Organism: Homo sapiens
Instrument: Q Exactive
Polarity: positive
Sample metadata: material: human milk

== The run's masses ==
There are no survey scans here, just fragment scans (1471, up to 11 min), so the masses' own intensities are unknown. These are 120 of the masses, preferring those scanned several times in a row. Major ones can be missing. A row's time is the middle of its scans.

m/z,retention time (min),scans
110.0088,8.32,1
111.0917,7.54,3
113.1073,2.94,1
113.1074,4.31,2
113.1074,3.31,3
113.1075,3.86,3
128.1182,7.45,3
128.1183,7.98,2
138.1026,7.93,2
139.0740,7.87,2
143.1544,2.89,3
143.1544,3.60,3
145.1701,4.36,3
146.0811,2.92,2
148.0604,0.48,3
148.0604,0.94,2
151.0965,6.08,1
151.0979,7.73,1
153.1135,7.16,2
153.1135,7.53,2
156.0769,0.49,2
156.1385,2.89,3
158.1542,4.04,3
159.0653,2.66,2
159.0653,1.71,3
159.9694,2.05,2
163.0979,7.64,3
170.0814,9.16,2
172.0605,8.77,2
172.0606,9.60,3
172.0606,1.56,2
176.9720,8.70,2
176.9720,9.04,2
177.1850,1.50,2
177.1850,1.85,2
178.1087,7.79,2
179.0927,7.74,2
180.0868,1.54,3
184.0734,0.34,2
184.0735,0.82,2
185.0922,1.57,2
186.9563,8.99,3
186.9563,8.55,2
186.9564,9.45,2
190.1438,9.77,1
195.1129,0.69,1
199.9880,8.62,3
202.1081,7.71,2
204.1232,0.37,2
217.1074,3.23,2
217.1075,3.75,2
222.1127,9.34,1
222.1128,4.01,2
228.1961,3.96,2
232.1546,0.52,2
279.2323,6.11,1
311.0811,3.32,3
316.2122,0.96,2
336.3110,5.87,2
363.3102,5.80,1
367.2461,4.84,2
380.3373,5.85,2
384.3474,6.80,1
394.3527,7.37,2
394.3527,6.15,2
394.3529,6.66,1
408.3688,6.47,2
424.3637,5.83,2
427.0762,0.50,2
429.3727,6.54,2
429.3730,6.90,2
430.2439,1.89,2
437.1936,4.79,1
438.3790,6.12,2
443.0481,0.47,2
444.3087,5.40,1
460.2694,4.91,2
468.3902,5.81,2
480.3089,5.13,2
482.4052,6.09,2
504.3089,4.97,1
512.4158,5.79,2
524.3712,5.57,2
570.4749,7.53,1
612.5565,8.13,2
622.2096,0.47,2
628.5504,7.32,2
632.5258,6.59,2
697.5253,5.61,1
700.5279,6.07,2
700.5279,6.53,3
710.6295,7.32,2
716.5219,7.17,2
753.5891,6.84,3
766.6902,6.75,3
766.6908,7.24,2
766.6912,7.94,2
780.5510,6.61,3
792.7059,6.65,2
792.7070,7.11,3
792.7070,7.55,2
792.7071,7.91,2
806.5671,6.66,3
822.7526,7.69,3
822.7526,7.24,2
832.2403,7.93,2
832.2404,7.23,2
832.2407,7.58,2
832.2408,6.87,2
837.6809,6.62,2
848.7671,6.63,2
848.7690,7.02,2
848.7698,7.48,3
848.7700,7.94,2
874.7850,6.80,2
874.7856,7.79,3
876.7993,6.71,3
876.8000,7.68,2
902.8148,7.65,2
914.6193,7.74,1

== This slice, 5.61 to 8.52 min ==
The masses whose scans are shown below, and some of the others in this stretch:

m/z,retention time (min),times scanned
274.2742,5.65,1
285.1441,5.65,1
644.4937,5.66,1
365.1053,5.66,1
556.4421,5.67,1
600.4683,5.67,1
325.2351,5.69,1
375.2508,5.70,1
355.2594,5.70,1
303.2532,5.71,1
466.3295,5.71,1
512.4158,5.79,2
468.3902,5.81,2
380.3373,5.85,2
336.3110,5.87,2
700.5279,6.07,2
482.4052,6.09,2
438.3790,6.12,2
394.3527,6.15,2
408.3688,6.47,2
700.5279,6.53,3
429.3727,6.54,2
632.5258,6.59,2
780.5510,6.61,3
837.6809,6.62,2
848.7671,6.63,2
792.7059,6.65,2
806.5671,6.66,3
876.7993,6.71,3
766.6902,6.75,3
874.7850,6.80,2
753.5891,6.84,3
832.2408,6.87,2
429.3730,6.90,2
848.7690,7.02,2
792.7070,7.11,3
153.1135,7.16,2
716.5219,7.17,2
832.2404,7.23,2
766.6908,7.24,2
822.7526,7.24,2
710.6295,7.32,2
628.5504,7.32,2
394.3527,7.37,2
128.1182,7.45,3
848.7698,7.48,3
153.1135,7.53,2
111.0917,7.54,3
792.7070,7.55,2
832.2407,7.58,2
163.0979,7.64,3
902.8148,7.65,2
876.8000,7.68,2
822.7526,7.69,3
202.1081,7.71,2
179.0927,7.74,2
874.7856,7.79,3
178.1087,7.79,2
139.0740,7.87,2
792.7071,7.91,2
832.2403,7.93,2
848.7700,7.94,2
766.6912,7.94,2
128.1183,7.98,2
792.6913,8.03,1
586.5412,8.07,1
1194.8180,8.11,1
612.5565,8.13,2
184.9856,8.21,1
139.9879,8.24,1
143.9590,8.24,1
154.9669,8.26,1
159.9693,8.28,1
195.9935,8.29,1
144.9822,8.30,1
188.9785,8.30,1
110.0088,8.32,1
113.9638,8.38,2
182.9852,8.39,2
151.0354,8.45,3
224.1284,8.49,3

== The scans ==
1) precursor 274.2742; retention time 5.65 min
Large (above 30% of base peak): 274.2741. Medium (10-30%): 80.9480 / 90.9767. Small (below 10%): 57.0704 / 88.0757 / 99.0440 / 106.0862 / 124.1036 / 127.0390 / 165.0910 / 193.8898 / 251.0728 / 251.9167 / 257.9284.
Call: The ion is C16H36NO2+. A better scan would help confirm this.

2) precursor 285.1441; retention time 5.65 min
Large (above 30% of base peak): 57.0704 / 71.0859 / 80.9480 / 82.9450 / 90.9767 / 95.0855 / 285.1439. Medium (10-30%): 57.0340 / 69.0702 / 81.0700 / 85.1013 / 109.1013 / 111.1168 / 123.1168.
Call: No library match. No formula scored well. Small ions: 123.1168 C9H15+, 111.1168 C8H15+, 109.1013 C8H13+, 95.0855 C7H11+, 85.1013 C6H13+, 81.0700 C6H9+, 71.0859 C5H11+, 69.0702 C5H9+.

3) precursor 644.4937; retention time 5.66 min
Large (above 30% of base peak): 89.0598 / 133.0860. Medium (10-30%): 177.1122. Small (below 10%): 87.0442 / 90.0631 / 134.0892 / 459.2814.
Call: C32H70NO11+; most likely C32H66O11 as [M+NH4]+. No structure assigned. (p = 0.87). Class: Organooxygen compounds.
Peak assignments: 87.0442 = C4H7O2+; 89.0598 = C4H9O2+; 133.0860 = C6H13O3+; 177.1122 = C8H17O4+; 459.2814 = C20H43O11+
Candidates for C32H66O11 [M+NH4]+, with the chance of each: 37% CCCCCCCCCCCCOCCOCCOCCOCCOCCOCCOCCOCCOCCOCCO; 6% CC(C)CC(C)CC(CC(C)C)OCCOCCOCCOCCOCCOCCOCCOCCOCCOCCO; 4% CCCCCCCCCCC(C)OCCOCCOCCOCCOCCOCCOCCOCCOCCOCCO (in silico); 53% none of these

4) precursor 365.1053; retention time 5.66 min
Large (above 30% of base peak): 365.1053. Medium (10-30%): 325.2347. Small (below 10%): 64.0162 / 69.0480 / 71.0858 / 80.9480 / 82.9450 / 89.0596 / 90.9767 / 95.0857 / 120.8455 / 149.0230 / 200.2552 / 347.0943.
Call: Tentative composition C12H22NaO11+. A better scan would help confirm this.

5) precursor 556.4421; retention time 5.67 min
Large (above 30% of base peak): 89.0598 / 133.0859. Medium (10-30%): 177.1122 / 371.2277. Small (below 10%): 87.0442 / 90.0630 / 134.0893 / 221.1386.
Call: Likely Octaethylene glycol monododecyl ether, CCCCCCCCCCCCOCCOCCOCCOCCOCCOCCOCCOCCO or a close isomer (C28H58O9, [M+NH4]+). (p = 0.74). Class: Organooxygen compounds.
Peak assignments: 89.0598 = C4H9O2+; 133.0859 = C6H13O3+; 177.1122 = C8H17O4+; 371.2277 = C16H35O9+

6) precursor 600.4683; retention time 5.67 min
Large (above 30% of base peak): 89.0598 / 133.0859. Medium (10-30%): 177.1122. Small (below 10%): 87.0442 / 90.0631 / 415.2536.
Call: Likely Polidocanol, CCCCCCCCCCCCOCCOCCOCCOCCOCCOCCOCCOCCOCCO or a close isomer (C30H62O10, [M+NH4]+). (p = 0.85). Class: Organooxygen compounds.
Peak assignments: 87.0442 = C4H7O2+; 89.0598 = C4H9O2+; 133.0859 = C6H13O3+; 177.1122 = C8H17O4+; 415.2536 = C18H39O10+

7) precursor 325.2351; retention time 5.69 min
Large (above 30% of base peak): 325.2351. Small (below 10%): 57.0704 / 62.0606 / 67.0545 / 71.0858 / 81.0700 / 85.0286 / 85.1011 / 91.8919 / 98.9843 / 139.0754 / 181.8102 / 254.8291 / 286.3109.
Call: The ion is C17H34NaO4+. This ion alone may not settle the call.

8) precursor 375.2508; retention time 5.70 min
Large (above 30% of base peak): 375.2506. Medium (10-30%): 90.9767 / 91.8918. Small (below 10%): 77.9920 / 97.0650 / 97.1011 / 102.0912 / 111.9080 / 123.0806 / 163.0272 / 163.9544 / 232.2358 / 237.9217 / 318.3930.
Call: The ion is C21H36NaO4+. This ion alone may not settle the call.

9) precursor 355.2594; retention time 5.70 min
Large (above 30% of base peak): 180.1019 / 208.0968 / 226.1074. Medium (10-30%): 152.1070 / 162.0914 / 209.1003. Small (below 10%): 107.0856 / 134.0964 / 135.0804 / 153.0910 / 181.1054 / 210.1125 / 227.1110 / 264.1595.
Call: C19H35N2O4+; most likely C19H31NO4 as [M+NH4]+. No structure assigned. Some main peaks are unassigned, so the spectrum may be mixed.

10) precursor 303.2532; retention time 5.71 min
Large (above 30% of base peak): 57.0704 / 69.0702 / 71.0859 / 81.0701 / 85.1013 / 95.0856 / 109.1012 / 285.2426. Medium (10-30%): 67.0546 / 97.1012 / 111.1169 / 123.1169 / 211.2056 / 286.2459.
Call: Lipid MG 14:0 (C17H34O4, [M+H]+), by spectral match.
Peak assignments: 57.0704 = C4H9+; 67.0546 = C5H7+; 69.0702 = C5H9+; 71.0859 = C5H11+; 81.0701 = C6H9+; 85.1013 = C6H13+; 95.0856 = C7H11+; 97.1012 = C7H13+; 109.1012 = C8H13+; 111.1169 = C8H15+; 123.1169 = C9H15+; 211.2056 = C14H27O+; 285.2426 = C17H33O3+

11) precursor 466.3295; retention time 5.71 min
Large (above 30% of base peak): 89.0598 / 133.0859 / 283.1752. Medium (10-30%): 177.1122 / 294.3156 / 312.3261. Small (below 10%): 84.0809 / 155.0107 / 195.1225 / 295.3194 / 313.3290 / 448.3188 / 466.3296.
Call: Tentatively the lipid LPE O-18:1 (C23H48NO6P, [M+H]+). (p = 0.63).
Peak assignments: 294.3156 = C20H40N+; 312.3261 = C20H42NO+; 466.3296 = C23H49NO6P+ precursor

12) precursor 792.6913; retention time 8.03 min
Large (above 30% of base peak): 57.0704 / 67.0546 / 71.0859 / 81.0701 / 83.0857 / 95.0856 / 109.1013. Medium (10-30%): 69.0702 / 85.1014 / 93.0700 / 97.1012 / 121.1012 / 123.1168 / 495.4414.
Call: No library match. No formula scored well. Small ions: 123.1168 C9H15+, 121.1012 C9H13+, 109.1013 C8H13+, 97.1012 C7H13+, 95.0856 C7H11+, 93.0700 C7H9+, 85.1014 C6H13+, 83.0857 C6H11+, 81.0701 C6H9+, 71.0859 C5H11+, 69.0702 C5H9+, 67.0546 C5H7+, 57.0704 C4H9+.

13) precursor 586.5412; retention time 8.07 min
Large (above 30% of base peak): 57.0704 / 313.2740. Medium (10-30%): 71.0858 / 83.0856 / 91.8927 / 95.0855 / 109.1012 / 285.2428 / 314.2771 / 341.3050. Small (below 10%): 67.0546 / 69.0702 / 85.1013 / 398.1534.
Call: Tentative composition C35H72NO5+.
Peak assignments: 57.0704 = C4H9+; 67.0546 = C5H7+; 69.0702 = C5H9+; 71.0858 = C5H11+; 83.0856 = C6H11+; 85.1013 = C6H13+; 95.0855 = C7H11+; 109.1012 = C8H13+; 285.2428 = C17H33O3+; 313.2740 = C19H37O3+; 341.3050 = C21H41O3+

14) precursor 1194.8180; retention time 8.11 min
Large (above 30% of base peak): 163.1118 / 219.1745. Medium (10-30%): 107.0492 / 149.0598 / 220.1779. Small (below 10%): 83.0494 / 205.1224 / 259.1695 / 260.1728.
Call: Tentatively Antioxidant 1010, CC(C)(C)c1cc(CCC(=O)OCC(COC(=O)CCc2cc(C(C)(C)C)c(O)c(C(C)(C)C)c2)(COC(=O)CCc2cc(C(C)(C)C)c(O)c(C(C)(C)C)c2)COC(=O)CCc2cc(C(C)(C)C)c(O)c(C(C)(C)C)c2)cc(C(C)(C)C)c1O or a related isomer (C73H108O12, [M+NH4]+). (p = 0.68).
Peak assignments: 83.0494 = C5H7O+; 107.0492 = C7H7O+; 149.0598 = C9H9O2+; 163.1118 = C11H15O+; 205.1224 = C13H17O2+; 219.1745 = C15H23O+; 259.1695 = C17H23O2+
Candidates for C73H108O12 [M+NH4]+, with the chance of each: 46% Antioxidant 1010, CC(C)(C)c1cc(CCC(=O)OCC(COC(=O)CCc2cc(C(C)(C)C)c(O)c(C(C)(C)C)c2)(COC(=O)CCc2cc(C(C)(C)C)c(O)c(C(C)(C)C)c2)COC(=O)CCc2cc(C(C)(C)C)c(O)c(C(C)(C)C)c2)cc(C(C)(C)C)c1O; 54% none of these

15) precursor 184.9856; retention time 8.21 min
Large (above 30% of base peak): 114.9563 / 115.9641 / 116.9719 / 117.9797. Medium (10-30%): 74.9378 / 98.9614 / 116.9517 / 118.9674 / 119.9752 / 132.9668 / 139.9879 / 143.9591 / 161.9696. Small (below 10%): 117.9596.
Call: Reads as inorganic or metal-containing ion. A better scan would help confirm this. (p = 0.78)

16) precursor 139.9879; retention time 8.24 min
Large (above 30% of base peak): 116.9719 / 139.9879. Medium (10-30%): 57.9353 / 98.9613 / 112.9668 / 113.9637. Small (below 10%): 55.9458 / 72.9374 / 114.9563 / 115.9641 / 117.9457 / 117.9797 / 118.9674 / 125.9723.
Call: Reads as inorganic or metal-containing ion. (p = 0.80)

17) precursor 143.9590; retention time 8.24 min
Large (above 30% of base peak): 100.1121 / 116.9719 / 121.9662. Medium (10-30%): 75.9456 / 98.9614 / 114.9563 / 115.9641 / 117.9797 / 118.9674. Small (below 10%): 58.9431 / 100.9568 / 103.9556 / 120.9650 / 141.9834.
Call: Reads as inorganic or metal-containing ion. (p = 0.80)

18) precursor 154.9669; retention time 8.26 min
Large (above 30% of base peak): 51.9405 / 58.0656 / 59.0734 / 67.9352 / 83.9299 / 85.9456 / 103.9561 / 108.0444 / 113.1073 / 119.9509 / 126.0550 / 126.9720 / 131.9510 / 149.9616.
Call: Reads as inorganic or metal-containing ion. (p = 0.80)

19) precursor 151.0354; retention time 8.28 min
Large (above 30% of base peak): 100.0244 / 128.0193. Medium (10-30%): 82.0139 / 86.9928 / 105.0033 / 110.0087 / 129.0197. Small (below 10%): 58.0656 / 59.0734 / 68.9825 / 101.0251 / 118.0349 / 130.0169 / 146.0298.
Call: Probably not a sample metabolite as such: magnesium adduct ion, MgC5H7N2O2+. (p = 0.79)

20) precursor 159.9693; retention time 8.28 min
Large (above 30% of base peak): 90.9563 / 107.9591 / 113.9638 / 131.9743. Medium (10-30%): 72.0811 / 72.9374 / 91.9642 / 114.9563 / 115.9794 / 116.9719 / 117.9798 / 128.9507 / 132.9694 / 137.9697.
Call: Reads as inorganic or metal-containing ion. (p = 0.80)

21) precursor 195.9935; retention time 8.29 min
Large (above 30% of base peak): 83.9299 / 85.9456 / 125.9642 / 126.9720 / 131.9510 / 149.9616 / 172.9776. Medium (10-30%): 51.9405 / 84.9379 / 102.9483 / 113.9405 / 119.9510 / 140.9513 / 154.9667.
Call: Reads as inorganic or metal-containing ion. (p = 0.80)

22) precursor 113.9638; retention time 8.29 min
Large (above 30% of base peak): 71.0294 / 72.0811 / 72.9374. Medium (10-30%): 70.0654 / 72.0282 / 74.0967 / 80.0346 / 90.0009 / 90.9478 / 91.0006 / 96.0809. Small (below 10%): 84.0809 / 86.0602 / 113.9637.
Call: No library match. No formula scored well.

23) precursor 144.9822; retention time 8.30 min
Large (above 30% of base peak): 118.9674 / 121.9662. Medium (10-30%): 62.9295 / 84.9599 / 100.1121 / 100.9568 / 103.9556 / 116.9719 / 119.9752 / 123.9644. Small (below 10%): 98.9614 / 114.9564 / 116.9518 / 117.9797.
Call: Reads as inorganic or metal-containing ion. (p = 0.80)

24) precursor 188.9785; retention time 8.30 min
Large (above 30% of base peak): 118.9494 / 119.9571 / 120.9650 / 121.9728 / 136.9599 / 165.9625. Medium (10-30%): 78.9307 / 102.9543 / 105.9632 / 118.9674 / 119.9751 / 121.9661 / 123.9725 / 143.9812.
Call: Reads as inorganic or metal-containing ion. (p = 0.80)

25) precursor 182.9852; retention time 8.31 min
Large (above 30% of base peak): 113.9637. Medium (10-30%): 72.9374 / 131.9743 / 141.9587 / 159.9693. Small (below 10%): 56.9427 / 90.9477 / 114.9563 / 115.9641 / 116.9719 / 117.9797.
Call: Reads as inorganic or metal-containing ion. (p = 0.80)

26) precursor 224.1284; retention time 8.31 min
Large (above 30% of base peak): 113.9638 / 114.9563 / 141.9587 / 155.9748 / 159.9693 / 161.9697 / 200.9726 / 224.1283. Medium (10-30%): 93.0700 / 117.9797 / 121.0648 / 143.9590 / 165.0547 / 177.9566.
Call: Tentative composition C12H18NO3+. A better scan would help confirm this. Some main peaks are unassigned, so the spectrum may be mixed.

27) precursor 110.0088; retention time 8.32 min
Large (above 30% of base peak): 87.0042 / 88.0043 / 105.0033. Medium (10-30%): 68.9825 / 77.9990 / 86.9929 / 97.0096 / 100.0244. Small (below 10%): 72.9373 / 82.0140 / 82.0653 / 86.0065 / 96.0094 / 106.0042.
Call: Probably not a sample metabolite as such: magnesium adduct ion, MgC3H4NO2+. (p = 0.94)

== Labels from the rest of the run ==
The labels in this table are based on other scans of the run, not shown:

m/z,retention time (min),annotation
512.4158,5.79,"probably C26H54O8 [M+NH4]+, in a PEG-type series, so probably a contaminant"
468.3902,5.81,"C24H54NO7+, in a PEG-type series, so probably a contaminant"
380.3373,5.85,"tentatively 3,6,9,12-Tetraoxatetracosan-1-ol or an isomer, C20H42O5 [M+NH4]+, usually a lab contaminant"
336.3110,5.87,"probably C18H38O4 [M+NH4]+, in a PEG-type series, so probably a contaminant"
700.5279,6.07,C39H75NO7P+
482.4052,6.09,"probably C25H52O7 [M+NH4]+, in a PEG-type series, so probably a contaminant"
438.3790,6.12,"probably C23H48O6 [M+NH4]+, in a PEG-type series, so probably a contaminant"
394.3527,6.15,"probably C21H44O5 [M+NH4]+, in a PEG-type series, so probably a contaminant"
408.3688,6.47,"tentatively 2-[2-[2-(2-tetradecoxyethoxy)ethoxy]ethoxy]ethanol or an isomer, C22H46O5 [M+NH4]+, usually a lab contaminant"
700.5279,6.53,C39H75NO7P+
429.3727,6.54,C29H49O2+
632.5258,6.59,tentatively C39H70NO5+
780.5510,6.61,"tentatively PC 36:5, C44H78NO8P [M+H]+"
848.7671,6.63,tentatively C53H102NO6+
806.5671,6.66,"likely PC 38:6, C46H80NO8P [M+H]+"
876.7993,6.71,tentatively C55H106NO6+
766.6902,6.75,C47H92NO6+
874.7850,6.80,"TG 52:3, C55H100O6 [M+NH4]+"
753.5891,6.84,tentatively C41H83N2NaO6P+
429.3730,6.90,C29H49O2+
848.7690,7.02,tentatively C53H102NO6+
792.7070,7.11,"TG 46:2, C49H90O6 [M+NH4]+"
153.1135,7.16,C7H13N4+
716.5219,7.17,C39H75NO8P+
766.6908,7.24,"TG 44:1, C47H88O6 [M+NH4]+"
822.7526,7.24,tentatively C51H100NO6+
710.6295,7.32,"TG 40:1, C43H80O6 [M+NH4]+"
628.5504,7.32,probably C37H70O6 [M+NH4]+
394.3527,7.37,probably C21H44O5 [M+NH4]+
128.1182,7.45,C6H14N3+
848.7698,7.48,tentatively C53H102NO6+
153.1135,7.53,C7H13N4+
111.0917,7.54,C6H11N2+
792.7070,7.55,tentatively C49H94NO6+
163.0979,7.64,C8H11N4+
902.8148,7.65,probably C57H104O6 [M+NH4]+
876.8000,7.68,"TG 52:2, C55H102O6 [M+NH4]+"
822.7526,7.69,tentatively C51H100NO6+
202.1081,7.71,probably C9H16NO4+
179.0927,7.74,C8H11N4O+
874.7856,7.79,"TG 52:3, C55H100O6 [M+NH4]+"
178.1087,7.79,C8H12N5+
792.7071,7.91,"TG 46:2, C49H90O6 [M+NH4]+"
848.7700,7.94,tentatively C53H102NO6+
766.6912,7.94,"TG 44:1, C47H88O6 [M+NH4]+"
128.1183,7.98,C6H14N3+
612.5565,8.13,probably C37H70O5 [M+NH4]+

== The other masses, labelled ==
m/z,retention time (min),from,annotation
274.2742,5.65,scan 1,probably C16H36NO2+
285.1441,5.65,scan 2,unknown
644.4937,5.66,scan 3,"probably C32H66O11 [M+NH4]+, in a PEG-type series, so probably a contaminant"
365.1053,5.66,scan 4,tentatively C12H22NaO11+
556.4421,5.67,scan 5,"likely Octaethylene glycol monododecyl ether or an isomer, C28H58O9 [M+NH4]+, usually a lab contaminant"
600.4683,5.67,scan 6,"likely Polidocanol or an isomer, C30H62O10 [M+NH4]+, usually a lab contaminant"
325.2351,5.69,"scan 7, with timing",probably [M+Na]+ of the molecule that gives 303.2532 (putatively MG 14:0)
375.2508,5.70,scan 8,probably C21H36NaO4+
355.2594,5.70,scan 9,probably C19H31NO4 [M+NH4]+ (the spectrum may be mixed)
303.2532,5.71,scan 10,"putatively MG 14:0, C17H34O4 [M+H]+"
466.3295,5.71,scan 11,"tentatively LPE O-18:1, C23H48NO6P [M+H]+"
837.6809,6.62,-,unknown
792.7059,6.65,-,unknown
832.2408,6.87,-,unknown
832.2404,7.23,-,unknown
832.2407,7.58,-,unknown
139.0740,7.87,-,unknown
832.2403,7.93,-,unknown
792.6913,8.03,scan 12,unknown
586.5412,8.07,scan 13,tentatively C35H72NO5+
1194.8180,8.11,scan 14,"tentatively Antioxidant 1010 or an isomer, C73H108O12 [M+NH4]+, usually a lab contaminant"
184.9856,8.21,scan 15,probably an inorganic or metal-containing ion
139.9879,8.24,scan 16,probably an inorganic or metal-containing ion
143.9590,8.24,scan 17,probably an inorganic or metal-containing ion
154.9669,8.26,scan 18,probably an inorganic or metal-containing ion
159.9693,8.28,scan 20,probably an inorganic or metal-containing ion
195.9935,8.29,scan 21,probably an inorganic or metal-containing ion
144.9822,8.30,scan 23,probably an inorganic or metal-containing ion
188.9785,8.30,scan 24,probably an inorganic or metal-containing ion
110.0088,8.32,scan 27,probably a magnesium adduct ion
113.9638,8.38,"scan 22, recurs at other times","unknown (perhaps background, or a peak's tail)"
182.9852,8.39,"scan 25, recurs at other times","probably an inorganic or metal-containing ion (perhaps background, or a peak's tail)"
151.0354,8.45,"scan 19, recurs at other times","probably a magnesium adduct ion (perhaps background, or a peak's tail)"
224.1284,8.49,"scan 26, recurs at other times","tentatively C12H18NO3+ (the spectrum may be mixed) (perhaps background, or a peak's tail)"

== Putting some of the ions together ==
- At 5.71 min, 2 masses probably come from one molecule, putatively MG 14:0 (C17H34O4): 303.2532 [M+H]+ and 325.2351 [M+Na]+.